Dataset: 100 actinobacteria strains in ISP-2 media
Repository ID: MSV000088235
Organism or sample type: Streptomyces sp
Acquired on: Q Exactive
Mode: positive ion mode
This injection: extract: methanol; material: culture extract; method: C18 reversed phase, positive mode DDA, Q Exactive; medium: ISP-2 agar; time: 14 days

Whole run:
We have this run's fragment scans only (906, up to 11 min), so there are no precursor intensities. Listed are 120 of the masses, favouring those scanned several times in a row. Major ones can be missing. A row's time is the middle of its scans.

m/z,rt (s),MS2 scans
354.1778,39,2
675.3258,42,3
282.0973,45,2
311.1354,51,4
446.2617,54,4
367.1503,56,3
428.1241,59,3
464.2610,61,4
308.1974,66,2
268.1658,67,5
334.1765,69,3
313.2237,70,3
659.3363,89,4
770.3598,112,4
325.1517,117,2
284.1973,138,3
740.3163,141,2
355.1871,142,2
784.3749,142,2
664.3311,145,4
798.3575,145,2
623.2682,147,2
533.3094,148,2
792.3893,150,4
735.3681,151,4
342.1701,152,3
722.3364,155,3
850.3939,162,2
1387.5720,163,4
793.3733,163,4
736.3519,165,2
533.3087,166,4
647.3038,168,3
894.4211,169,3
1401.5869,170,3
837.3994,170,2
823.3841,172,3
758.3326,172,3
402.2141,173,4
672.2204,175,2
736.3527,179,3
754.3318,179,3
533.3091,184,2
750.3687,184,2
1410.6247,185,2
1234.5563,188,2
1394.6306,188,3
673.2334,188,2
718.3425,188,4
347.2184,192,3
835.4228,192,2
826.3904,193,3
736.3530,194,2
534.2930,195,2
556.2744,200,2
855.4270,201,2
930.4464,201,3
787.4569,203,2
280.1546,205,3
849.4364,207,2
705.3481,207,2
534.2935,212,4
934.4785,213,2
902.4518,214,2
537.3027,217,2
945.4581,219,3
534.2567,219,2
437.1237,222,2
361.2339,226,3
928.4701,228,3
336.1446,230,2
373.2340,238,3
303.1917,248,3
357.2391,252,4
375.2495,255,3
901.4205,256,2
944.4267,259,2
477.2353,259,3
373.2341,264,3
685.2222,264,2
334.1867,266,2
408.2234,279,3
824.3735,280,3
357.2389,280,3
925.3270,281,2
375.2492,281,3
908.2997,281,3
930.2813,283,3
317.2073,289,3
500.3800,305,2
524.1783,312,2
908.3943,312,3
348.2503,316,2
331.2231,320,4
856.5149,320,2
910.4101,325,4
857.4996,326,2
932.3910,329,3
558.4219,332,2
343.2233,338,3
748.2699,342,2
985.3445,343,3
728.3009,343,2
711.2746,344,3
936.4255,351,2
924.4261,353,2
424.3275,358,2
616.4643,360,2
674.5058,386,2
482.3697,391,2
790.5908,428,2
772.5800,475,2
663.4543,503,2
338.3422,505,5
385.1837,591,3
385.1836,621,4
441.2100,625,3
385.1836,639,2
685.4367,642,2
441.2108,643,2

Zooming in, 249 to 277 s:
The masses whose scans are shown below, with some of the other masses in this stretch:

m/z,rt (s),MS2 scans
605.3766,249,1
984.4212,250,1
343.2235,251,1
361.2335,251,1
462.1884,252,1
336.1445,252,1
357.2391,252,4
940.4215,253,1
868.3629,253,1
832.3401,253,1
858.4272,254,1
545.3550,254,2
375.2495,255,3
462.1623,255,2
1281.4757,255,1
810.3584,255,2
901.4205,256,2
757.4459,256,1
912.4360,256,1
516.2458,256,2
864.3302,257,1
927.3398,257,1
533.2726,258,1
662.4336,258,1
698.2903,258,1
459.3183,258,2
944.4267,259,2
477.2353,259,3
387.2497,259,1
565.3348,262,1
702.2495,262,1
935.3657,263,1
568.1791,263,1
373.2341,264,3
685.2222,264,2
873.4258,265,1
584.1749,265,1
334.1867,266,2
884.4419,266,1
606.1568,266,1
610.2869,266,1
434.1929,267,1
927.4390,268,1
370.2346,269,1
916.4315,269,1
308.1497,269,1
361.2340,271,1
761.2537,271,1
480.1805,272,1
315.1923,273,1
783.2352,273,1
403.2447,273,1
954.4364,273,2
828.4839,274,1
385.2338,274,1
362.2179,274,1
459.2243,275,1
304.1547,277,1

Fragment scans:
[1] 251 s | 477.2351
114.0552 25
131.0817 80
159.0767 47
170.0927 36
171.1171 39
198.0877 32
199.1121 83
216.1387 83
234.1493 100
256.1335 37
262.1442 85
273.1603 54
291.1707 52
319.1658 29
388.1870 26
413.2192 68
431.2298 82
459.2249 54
Tentative composition C23H33N4O7+. Confidence 0.56.
Annotated peaks:
- m/z 114.0552 C5H8NO2+
- m/z 131.0817 C5H11N2O2+
- m/z 159.0767 C6H11N2O3+
- m/z 170.0927 C7H12N3O2+
- m/z 171.1171 C13H15+
- m/z 198.0877 C8H12N3O3+
- m/z 199.1121 C14H15O+
- m/z 216.1387 C14H18NO+
- m/z 234.1493 C14H20NO2+
- m/z 256.1335 C16H18NO2+
- m/z 262.1442 C15H20NO3+
- m/z 273.1603 C16H21N2O2+
- m/z 291.1707 C16H23N2O3+
- m/z 319.1658 C17H23N2O4+
- m/z 388.1870 C20H26N3O5+ loss of C3H7NO2
- m/z 413.2192 C22H29N4O4+ loss of CH2O2 + H2O
- m/z 431.2298 C22H31N4O5+ loss of CH2O2
- m/z 459.2249 C23H31N4O6+ loss of H2O

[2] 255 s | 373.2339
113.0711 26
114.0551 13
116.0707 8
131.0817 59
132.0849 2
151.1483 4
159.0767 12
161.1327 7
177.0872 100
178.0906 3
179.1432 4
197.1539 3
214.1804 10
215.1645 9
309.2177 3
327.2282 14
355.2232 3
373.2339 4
Likely formula C18H32N2O6 ([M+H]+, ion C18H33N2O6+). Confidence 0.87.
Annotated peaks:
- m/z 113.0711 C5H9N2O+
- m/z 114.0551 C5H8NO2+
- m/z 116.0707 C5H10NO2+
- m/z 131.0817 C5H11N2O2+
- m/z 151.1483 C11H19+
- m/z 159.0767 C6H11N2O3+
- m/z 161.1327 C12H17+
- m/z 177.0872 C6H13N2O4+
- m/z 214.1804 C12H24NO2+
- m/z 215.1645 C12H23O3+
- m/z 327.2282 C17H31N2O4+ loss of CH2O2
- m/z 373.2339 C18H33N2O6+ precursor

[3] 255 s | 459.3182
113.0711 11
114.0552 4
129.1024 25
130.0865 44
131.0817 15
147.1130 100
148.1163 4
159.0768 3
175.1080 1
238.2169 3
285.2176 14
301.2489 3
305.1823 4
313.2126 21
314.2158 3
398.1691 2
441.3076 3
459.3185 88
Likely formula C22H42N4O6 ([M+H]+, ion C22H43N4O6+). Confidence 0.97. Class: Carboxylic acids and derivatives.
Annotated peaks:
- m/z 113.0711 C5H9N2O+
- m/z 114.0552 C5H8NO2+
- m/z 129.1024 C6H13N2O+
- m/z 130.0865 C6H12NO2+
- m/z 131.0817 C5H11N2O2+
- m/z 147.1130 C6H15N2O2+
- m/z 285.2176 C15H29N2O3+
- m/z 305.1823 C12H25N4O5+
- m/z 313.2126 C16H29N2O4+
- m/z 459.3185 C22H43N4O6+ precursor

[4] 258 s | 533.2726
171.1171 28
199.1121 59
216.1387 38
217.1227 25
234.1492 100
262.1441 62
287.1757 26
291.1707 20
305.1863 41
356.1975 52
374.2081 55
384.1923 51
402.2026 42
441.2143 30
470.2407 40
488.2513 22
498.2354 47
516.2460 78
Mass differences fit NH3 to 516.2460, H2O + NH3 to 498.2354, CH3NO to 488.2513. Fragments with one fitting formula: 171.1171 C13H15+. Formula: undetermined. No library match.

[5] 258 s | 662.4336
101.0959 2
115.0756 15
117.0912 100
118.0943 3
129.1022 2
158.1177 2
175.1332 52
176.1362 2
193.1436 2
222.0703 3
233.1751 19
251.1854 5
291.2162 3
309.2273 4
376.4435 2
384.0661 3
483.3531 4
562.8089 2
Fragments with one fitting formula: 117.0912 C6H13O2+, 115.0756 C6H11O2+. Formula: undetermined. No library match.

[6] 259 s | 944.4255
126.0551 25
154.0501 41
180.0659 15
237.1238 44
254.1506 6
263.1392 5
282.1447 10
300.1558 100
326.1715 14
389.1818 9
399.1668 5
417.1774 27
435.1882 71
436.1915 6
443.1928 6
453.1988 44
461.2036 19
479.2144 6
Fragments with one fitting formula: 154.0501 C7H8NO3+, 126.0551 C6H8NO2+. Formula: undetermined. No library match.

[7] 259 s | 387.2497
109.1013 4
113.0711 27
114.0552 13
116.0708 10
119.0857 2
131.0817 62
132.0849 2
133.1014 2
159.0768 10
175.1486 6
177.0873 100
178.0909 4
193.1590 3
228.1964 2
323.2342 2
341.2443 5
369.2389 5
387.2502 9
Likely formula C19H34N2O6 ([M+H]+, ion C19H35N2O6+). Confidence 0.91.
Annotated peaks:
- m/z 113.0711 C5H9N2O+
- m/z 114.0552 C5H8NO2+
- m/z 116.0708 C5H10NO2+
- m/z 131.0817 C5H11N2O2+
- m/z 159.0768 C6H11N2O3+
- m/z 175.1486 C13H19+
- m/z 177.0873 C6H13N2O4+
- m/z 341.2443 C18H33N2O4+ loss of CH2O2
- m/z 369.2389 C19H33N2O5+ loss of H2O
- m/z 387.2502 C19H35N2O6+ precursor

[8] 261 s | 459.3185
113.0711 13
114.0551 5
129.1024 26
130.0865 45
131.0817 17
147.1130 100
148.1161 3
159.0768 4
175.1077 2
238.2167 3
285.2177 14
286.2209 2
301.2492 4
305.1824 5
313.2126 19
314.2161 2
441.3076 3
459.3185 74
Likely formula C22H42N4O6 ([M+H]+, ion C22H43N4O6+). Confidence 0.97. Class: Carboxylic acids and derivatives.
Annotated peaks:
- m/z 113.0711 C5H9N2O+
- m/z 114.0551 C5H8NO2+
- m/z 129.1024 C6H13N2O+
- m/z 130.0865 C6H12NO2+
- m/z 131.0817 C5H11N2O2+
- m/z 147.1130 C6H15N2O2+
- m/z 285.2177 C15H29N2O3+
- m/z 305.1824 C12H25N4O5+
- m/z 313.2126 C16H29N2O4+
- m/z 459.3185 C22H43N4O6+ precursor

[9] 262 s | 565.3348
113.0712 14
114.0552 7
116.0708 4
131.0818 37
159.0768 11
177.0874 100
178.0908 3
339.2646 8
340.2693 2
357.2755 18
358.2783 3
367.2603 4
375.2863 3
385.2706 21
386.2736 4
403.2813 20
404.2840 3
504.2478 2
Tentative composition C31H49O9+. A better scan would help confirm this. Much of the strong signal is not assigned to this ion.

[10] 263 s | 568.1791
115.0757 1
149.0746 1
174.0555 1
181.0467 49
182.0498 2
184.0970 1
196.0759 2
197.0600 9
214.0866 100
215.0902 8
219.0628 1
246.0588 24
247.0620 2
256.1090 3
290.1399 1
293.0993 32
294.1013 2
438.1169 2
Tentative formulas, best first: C27H31NNaO11+, score 0.60. Top candidate: [M+Na]+ of C27H31NO11. Under C27H31NNaO11+: fragments: 293.0993 C13H18NaO6+, 246.0588 C7H13NNaO7+, 214.0866 C13H12NO2+, 197.0600 C13H9O2+, 181.0467 C7H10NaO4+. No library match.

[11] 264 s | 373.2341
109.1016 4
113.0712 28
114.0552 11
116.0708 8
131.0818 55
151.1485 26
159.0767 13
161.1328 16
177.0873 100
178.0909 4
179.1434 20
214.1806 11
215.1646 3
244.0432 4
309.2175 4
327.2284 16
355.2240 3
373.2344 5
Likely formula C18H32N2O6 ([M+H]+, ion C18H33N2O6+). Confidence 0.87.
Annotated peaks:
- m/z 113.0712 C5H9N2O+
- m/z 114.0552 C5H8NO2+
- m/z 116.0708 C5H10NO2+
- m/z 131.0818 C5H11N2O2+
- m/z 151.1485 C11H19+
- m/z 159.0767 C6H11N2O3+
- m/z 161.1328 C12H17+
- m/z 177.0873 C6H13N2O4+
- m/z 179.1434 C12H19O+
- m/z 214.1806 C12H24NO2+
- m/z 309.2175 C17H29N2O3+ loss of CH2O2 + H2O
- m/z 327.2284 C17H31N2O4+ loss of CH2O2
- m/z 373.2344 C18H33N2O6+ precursor

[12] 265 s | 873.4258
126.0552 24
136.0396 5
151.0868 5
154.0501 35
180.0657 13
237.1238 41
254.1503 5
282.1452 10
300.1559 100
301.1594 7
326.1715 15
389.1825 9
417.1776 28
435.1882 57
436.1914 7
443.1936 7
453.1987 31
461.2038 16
Fragments with one fitting formula: 154.0501 C7H8NO3+, 151.0868 C8H11N2O+, 126.0552 C6H8NO2+. Formula: undetermined. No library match.

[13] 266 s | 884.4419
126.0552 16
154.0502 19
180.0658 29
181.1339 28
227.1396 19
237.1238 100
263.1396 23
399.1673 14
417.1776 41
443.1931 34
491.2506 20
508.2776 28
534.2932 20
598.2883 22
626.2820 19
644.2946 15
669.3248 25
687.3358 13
Fragments with one fitting formula: 154.0502 C7H8NO3+, 126.0552 C6H8NO2+. Formula: undetermined. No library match.

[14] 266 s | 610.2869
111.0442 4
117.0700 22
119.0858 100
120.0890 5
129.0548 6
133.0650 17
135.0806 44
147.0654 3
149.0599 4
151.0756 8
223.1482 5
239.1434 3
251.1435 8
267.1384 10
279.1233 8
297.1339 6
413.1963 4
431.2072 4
Tentative composition C31H40N5O8+. Another ion of the same compound would help confirm this. Confidence 0.66.
Annotated peaks:
- m/z 111.0442 C6H7O2+
- m/z 117.0700 C9H9+
- m/z 119.0858 C9H11+
- m/z 129.0548 C6H9O3+
- m/z 133.0650 C9H9O+
- m/z 135.0806 C9H11O+
- m/z 149.0599 C9H9O2+
- m/z 151.0756 C9H11O2+
- m/z 223.1482 C17H19+
- m/z 251.1435 C18H19O+
- m/z 267.1384 C18H19O2+

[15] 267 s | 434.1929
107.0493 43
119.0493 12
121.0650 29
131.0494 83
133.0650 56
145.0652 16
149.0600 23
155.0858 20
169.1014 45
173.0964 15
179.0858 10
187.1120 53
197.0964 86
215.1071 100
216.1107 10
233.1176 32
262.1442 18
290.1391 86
Tentative composition C21H28N3O7+. A better scan would help confirm this. Confidence 0.70.
Annotated peaks:
- m/z 107.0493 C7H7O+
- m/z 119.0493 C8H7O+
- m/z 121.0650 C8H9O+
- m/z 131.0494 C9H7O+
- m/z 133.0650 C9H9O+
- m/z 145.0652 C10H9O+
- m/z 149.0600 C9H9O2+
- m/z 155.0858 C12H11+
- m/z 169.1014 C13H13+
- m/z 173.0964 C12H13O+
- m/z 179.0858 C14H11+
- m/z 187.1120 C13H15O+
- m/z 197.0964 C14H13O+
- m/z 215.1071 C14H15O2+
- m/z 233.1176 C14H17O3+
- m/z 262.1442 C15H20NO3+
- m/z 290.1391 C16H20NO4+

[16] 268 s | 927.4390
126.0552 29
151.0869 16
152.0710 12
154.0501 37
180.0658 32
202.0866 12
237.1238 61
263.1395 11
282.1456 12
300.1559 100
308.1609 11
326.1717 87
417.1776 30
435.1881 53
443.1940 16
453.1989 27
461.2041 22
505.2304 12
Fragments with one fitting formula: 154.0501 C7H8NO3+, 152.0710 C8H10NO2+, 151.0869 C8H11N2O+, 126.0552 C6H8NO2+. Formula: undetermined. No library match.

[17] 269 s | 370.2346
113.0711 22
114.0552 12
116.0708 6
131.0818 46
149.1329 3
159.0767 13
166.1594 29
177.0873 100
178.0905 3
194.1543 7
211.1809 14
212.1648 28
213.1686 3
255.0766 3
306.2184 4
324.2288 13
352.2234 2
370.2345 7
Tentative composition C18H32N3O5+. Confidence 0.78.
Annotated peaks:
- m/z 113.0711 C5H9N2O+
- m/z 114.0552 C5H8NO2+
- m/z 116.0708 C5H10NO2+
- m/z 131.0818 C5H11N2O2+
- m/z 159.0767 C6H11N2O3+
- m/z 166.1594 C11H20N+
- m/z 177.0873 C6H13N2O4+
- m/z 194.1543 C12H20NO+
- m/z 211.1809 C12H23N2O+
- m/z 212.1648 C12H22NO2+
- m/z 306.2184 C17H28N3O2+ loss of CH2O2 + H2O
- m/z 324.2288 C17H30N3O3+ loss of CH2O2
- m/z 370.2345 C18H32N3O5+ precursor

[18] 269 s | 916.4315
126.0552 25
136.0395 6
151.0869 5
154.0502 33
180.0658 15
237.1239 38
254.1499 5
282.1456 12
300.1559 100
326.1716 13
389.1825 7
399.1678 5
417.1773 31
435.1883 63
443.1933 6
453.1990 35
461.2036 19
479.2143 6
Fragments with one fitting formula: 154.0502 C7H8NO3+, 126.0552 C6H8NO2+. Formula: undetermined. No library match.

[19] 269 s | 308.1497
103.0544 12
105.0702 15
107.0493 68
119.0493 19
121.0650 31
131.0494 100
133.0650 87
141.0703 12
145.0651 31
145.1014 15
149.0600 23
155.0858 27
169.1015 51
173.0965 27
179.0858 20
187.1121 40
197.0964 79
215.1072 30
Tentative composition C16H22NO5+. Confidence 0.90.
Annotated peaks:
- m/z 103.0544 C8H7+
- m/z 105.0702 C8H9+
- m/z 107.0493 C7H7O+
- m/z 119.0493 C8H7O+
- m/z 121.0650 C8H9O+
- m/z 131.0494 C9H7O+
- m/z 133.0650 C9H9O+
- m/z 141.0703 C11H9+
- m/z 145.0651 C10H9O+
- m/z 145.1014 C11H13+
- m/z 149.0600 C9H9O2+
- m/z 155.0858 C12H11+
- m/z 169.1015 C13H13+
- m/z 173.0965 C12H13O+
- m/z 179.0858 C14H11+
- m/z 187.1121 C13H15O+
- m/z 197.0964 C14H13O+
- m/z 215.1072 C14H15O2+ loss of C2H7NO3

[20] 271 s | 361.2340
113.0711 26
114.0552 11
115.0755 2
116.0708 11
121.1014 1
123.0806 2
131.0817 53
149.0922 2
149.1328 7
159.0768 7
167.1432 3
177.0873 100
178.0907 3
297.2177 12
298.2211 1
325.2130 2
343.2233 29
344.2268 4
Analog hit: 3-hydroxyundecanoyl glutamic acid | CCCCCCCCC(O)CC(=O)NC(CCC(=O)O)C(=O)O | [M+H]+ | delta +29.0265 | +CH3N. That gives C17H32N2O6 ([M+H]+). Treat the relationship as a lead only.
Annotated peaks:
- m/z 113.0711 C5H9N2O+
- m/z 114.0552 C5H8NO2+
- m/z 121.1014 C9H13+
- m/z 131.0817 C5H11N2O2+
- m/z 149.1328 C11H17+
- m/z 159.0768 C6H11N2O3+
- m/z 167.1432 C11H19O+
- m/z 177.0873 C6H13N2O4+
- m/z 325.2130 C17H29N2O4+ loss of 2 H2O
- m/z 343.2233 C17H31N2O5+ loss of H2O

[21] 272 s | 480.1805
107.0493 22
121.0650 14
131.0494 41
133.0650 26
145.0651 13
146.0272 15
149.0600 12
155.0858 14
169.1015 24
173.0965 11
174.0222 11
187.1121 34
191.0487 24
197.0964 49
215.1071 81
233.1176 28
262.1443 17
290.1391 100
Fragments with one fitting formula: 169.1015 C13H13+, 155.0858 C12H11+, 121.0650 C8H9O+, 107.0493 C7H7O+. Tentative formulas, best first: C22H30N3O7S+, score 0.12. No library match.

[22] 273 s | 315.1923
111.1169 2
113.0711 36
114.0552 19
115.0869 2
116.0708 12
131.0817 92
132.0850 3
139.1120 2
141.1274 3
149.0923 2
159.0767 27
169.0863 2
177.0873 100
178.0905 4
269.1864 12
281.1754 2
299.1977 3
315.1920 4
Likely formula C15H26N2O5 ([M+H]+, ion C15H27N2O5+). Confidence 0.81.
Annotated peaks:
- m/z 113.0711 C5H9N2O+
- m/z 114.0552 C5H8NO2+
- m/z 116.0708 C5H10NO2+
- m/z 131.0817 C5H11N2O2+
- m/z 159.0767 C6H11N2O3+
- m/z 177.0873 C6H13N2O4+
- m/z 269.1864 C14H25N2O3+ loss of CH2O2
- m/z 315.1920 C15H27N2O5+ precursor

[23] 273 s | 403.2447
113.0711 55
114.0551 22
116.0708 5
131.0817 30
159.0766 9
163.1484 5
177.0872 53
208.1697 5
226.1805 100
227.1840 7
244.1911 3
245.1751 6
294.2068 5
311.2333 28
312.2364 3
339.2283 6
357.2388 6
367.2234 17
Tentative composition C19H35N2O7+. Another ion of the same compound would help confirm this. Confidence 0.64.
Annotated peaks:
- m/z 113.0711 C5H9N2O+
- m/z 114.0551 C5H8NO2+
- m/z 116.0708 C5H10NO2+
- m/z 131.0817 C5H11N2O2+
- m/z 159.0766 C6H11N2O3+
- m/z 163.1484 C12H19+
- m/z 177.0872 C6H13N2O4+
- m/z 208.1697 C13H22NO+
- m/z 226.1805 C13H24NO2+
- m/z 245.1751 C13H25O4+
- m/z 294.2068 C17H28NO3+
- m/z 311.2333 C17H31N2O3+ loss of C2H4O4
- m/z 339.2283 C18H31N2O4+ loss of CH2O2 + H2O
- m/z 357.2388 C18H33N2O5+ loss of CH2O2
- m/z 367.2234 C19H31N2O5+ loss of 2 H2O

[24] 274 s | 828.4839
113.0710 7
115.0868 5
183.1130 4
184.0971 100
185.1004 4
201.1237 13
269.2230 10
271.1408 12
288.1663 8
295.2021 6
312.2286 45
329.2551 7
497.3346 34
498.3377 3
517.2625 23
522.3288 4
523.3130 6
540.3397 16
Fragments with one fitting formula: 115.0868 C5H11N2O+, 113.0710 C5H9N2O+. Formula: undetermined. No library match.

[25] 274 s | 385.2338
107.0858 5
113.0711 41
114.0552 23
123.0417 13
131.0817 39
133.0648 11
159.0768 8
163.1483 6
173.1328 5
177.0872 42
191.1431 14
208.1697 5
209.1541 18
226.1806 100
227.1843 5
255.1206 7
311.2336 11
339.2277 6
Tentative composition C19H33N2O6+. Confidence 0.72.
Annotated peaks:
- m/z 107.0858 C8H11+
- m/z 113.0711 C5H9N2O+
- m/z 114.0552 C5H8NO2+
- m/z 131.0817 C5H11N2O2+
- m/z 133.0648 C9H9O+
- m/z 159.0768 C6H11N2O3+
- m/z 163.1483 C12H19+
- m/z 173.1328 C13H17+
- m/z 177.0872 C6H13N2O4+
- m/z 191.1431 C13H19O+
- m/z 208.1697 C13H22NO+
- m/z 209.1541 C13H21O2+
- m/z 226.1806 C13H24NO2+
- m/z 311.2336 C17H31N2O3+ loss of C2H2O3
- m/z 339.2277 C18H31N2O4+ loss of CH2O2

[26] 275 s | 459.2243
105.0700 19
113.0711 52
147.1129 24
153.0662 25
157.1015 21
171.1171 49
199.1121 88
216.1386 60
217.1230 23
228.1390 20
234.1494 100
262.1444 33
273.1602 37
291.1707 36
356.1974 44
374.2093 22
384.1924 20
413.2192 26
Mass differences fit CH2O2 to 413.2192, C2H5NO2 to 384.1924. Tentative formulas, best first: C23H31N4O6+, score 0.62. Top candidate: [M+H]+ of C23H30N4O6. Under C23H31N4O6+: assigned product ions: 413.2192 C22H29N4O4+, 384.1924 C21H26N3O4+, 356.1974 C20H26N3O3+, 291.1707 C16H23N2O3+, 273.1602 C16H21N2O2+, 262.1444 C15H20NO3+, 234.1494 C14H20NO2+, 228.1390 C15H18NO+, 217.1230 C14H17O2+, 216.1386 C14H18NO+, 199.1121 C14H15O+, 171.1171 C13H15+, 157.1015 C12H13+, 153.0662 C7H9N2O2+, 147.1129 C6H15N2O2+, 113.0711 C5H9N2O+, 105.0700 C8H9+. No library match.

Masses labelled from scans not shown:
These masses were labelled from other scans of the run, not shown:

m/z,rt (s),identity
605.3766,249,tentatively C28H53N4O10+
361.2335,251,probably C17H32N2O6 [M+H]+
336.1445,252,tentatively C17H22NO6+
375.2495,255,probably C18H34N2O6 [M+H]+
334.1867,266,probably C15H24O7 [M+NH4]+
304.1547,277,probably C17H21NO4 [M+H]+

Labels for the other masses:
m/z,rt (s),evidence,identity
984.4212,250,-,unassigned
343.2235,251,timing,probably [M+H-H2O]+ of the molecule that gives 361.2335 (C17H32N2O6)
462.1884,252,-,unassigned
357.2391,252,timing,probably [M+H-H2O]+ of the molecule that gives 375.2495 (C18H34N2O6)
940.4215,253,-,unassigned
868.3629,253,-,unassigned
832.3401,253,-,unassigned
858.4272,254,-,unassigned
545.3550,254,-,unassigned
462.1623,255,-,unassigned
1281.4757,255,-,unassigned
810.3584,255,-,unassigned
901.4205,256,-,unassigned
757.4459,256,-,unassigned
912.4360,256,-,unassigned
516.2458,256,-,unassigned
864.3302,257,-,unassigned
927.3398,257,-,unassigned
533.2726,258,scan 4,unassigned
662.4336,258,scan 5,unassigned
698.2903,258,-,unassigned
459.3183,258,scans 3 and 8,probably C22H42N4O6 [M+H]+
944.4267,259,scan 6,unassigned
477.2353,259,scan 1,tentatively C23H33N4O7+
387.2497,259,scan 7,probably C19H34N2O6 [M+H]+
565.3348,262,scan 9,tentatively C31H49O9+ (the spectrum may be mixed)
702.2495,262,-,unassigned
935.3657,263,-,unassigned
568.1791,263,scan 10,unassigned
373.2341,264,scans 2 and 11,probably C18H32N2O6 [M+H]+
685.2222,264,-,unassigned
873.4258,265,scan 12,unassigned
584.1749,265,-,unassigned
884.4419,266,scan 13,unassigned
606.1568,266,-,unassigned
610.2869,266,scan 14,tentatively C31H40N5O8+
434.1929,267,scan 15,tentatively C21H28N3O7+
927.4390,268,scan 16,unassigned
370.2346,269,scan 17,tentatively C18H32N3O5+
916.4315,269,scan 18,unassigned
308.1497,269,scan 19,tentatively C16H22NO5+
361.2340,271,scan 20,probably C17H32N2O6 [M+H]+
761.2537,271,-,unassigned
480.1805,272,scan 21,unassigned
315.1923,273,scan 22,probably C15H26N2O5 [M+H]+
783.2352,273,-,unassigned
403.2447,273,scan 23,tentatively C19H35N2O7+
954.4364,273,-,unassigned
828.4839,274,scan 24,unassigned
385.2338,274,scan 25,tentatively C19H33N2O6+
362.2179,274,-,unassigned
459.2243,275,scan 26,unassigned

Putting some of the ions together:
- At 251 s, 2 masses probably come from one molecule, C17H32N2O6: 361.2335 [M+H]+ and 343.2235 [M+H-H2O]+.
- At 255 s, 2 masses probably come from one molecule, C18H34N2O6: 375.2495 [M+H]+ and 357.2391 [M+H-H2O]+.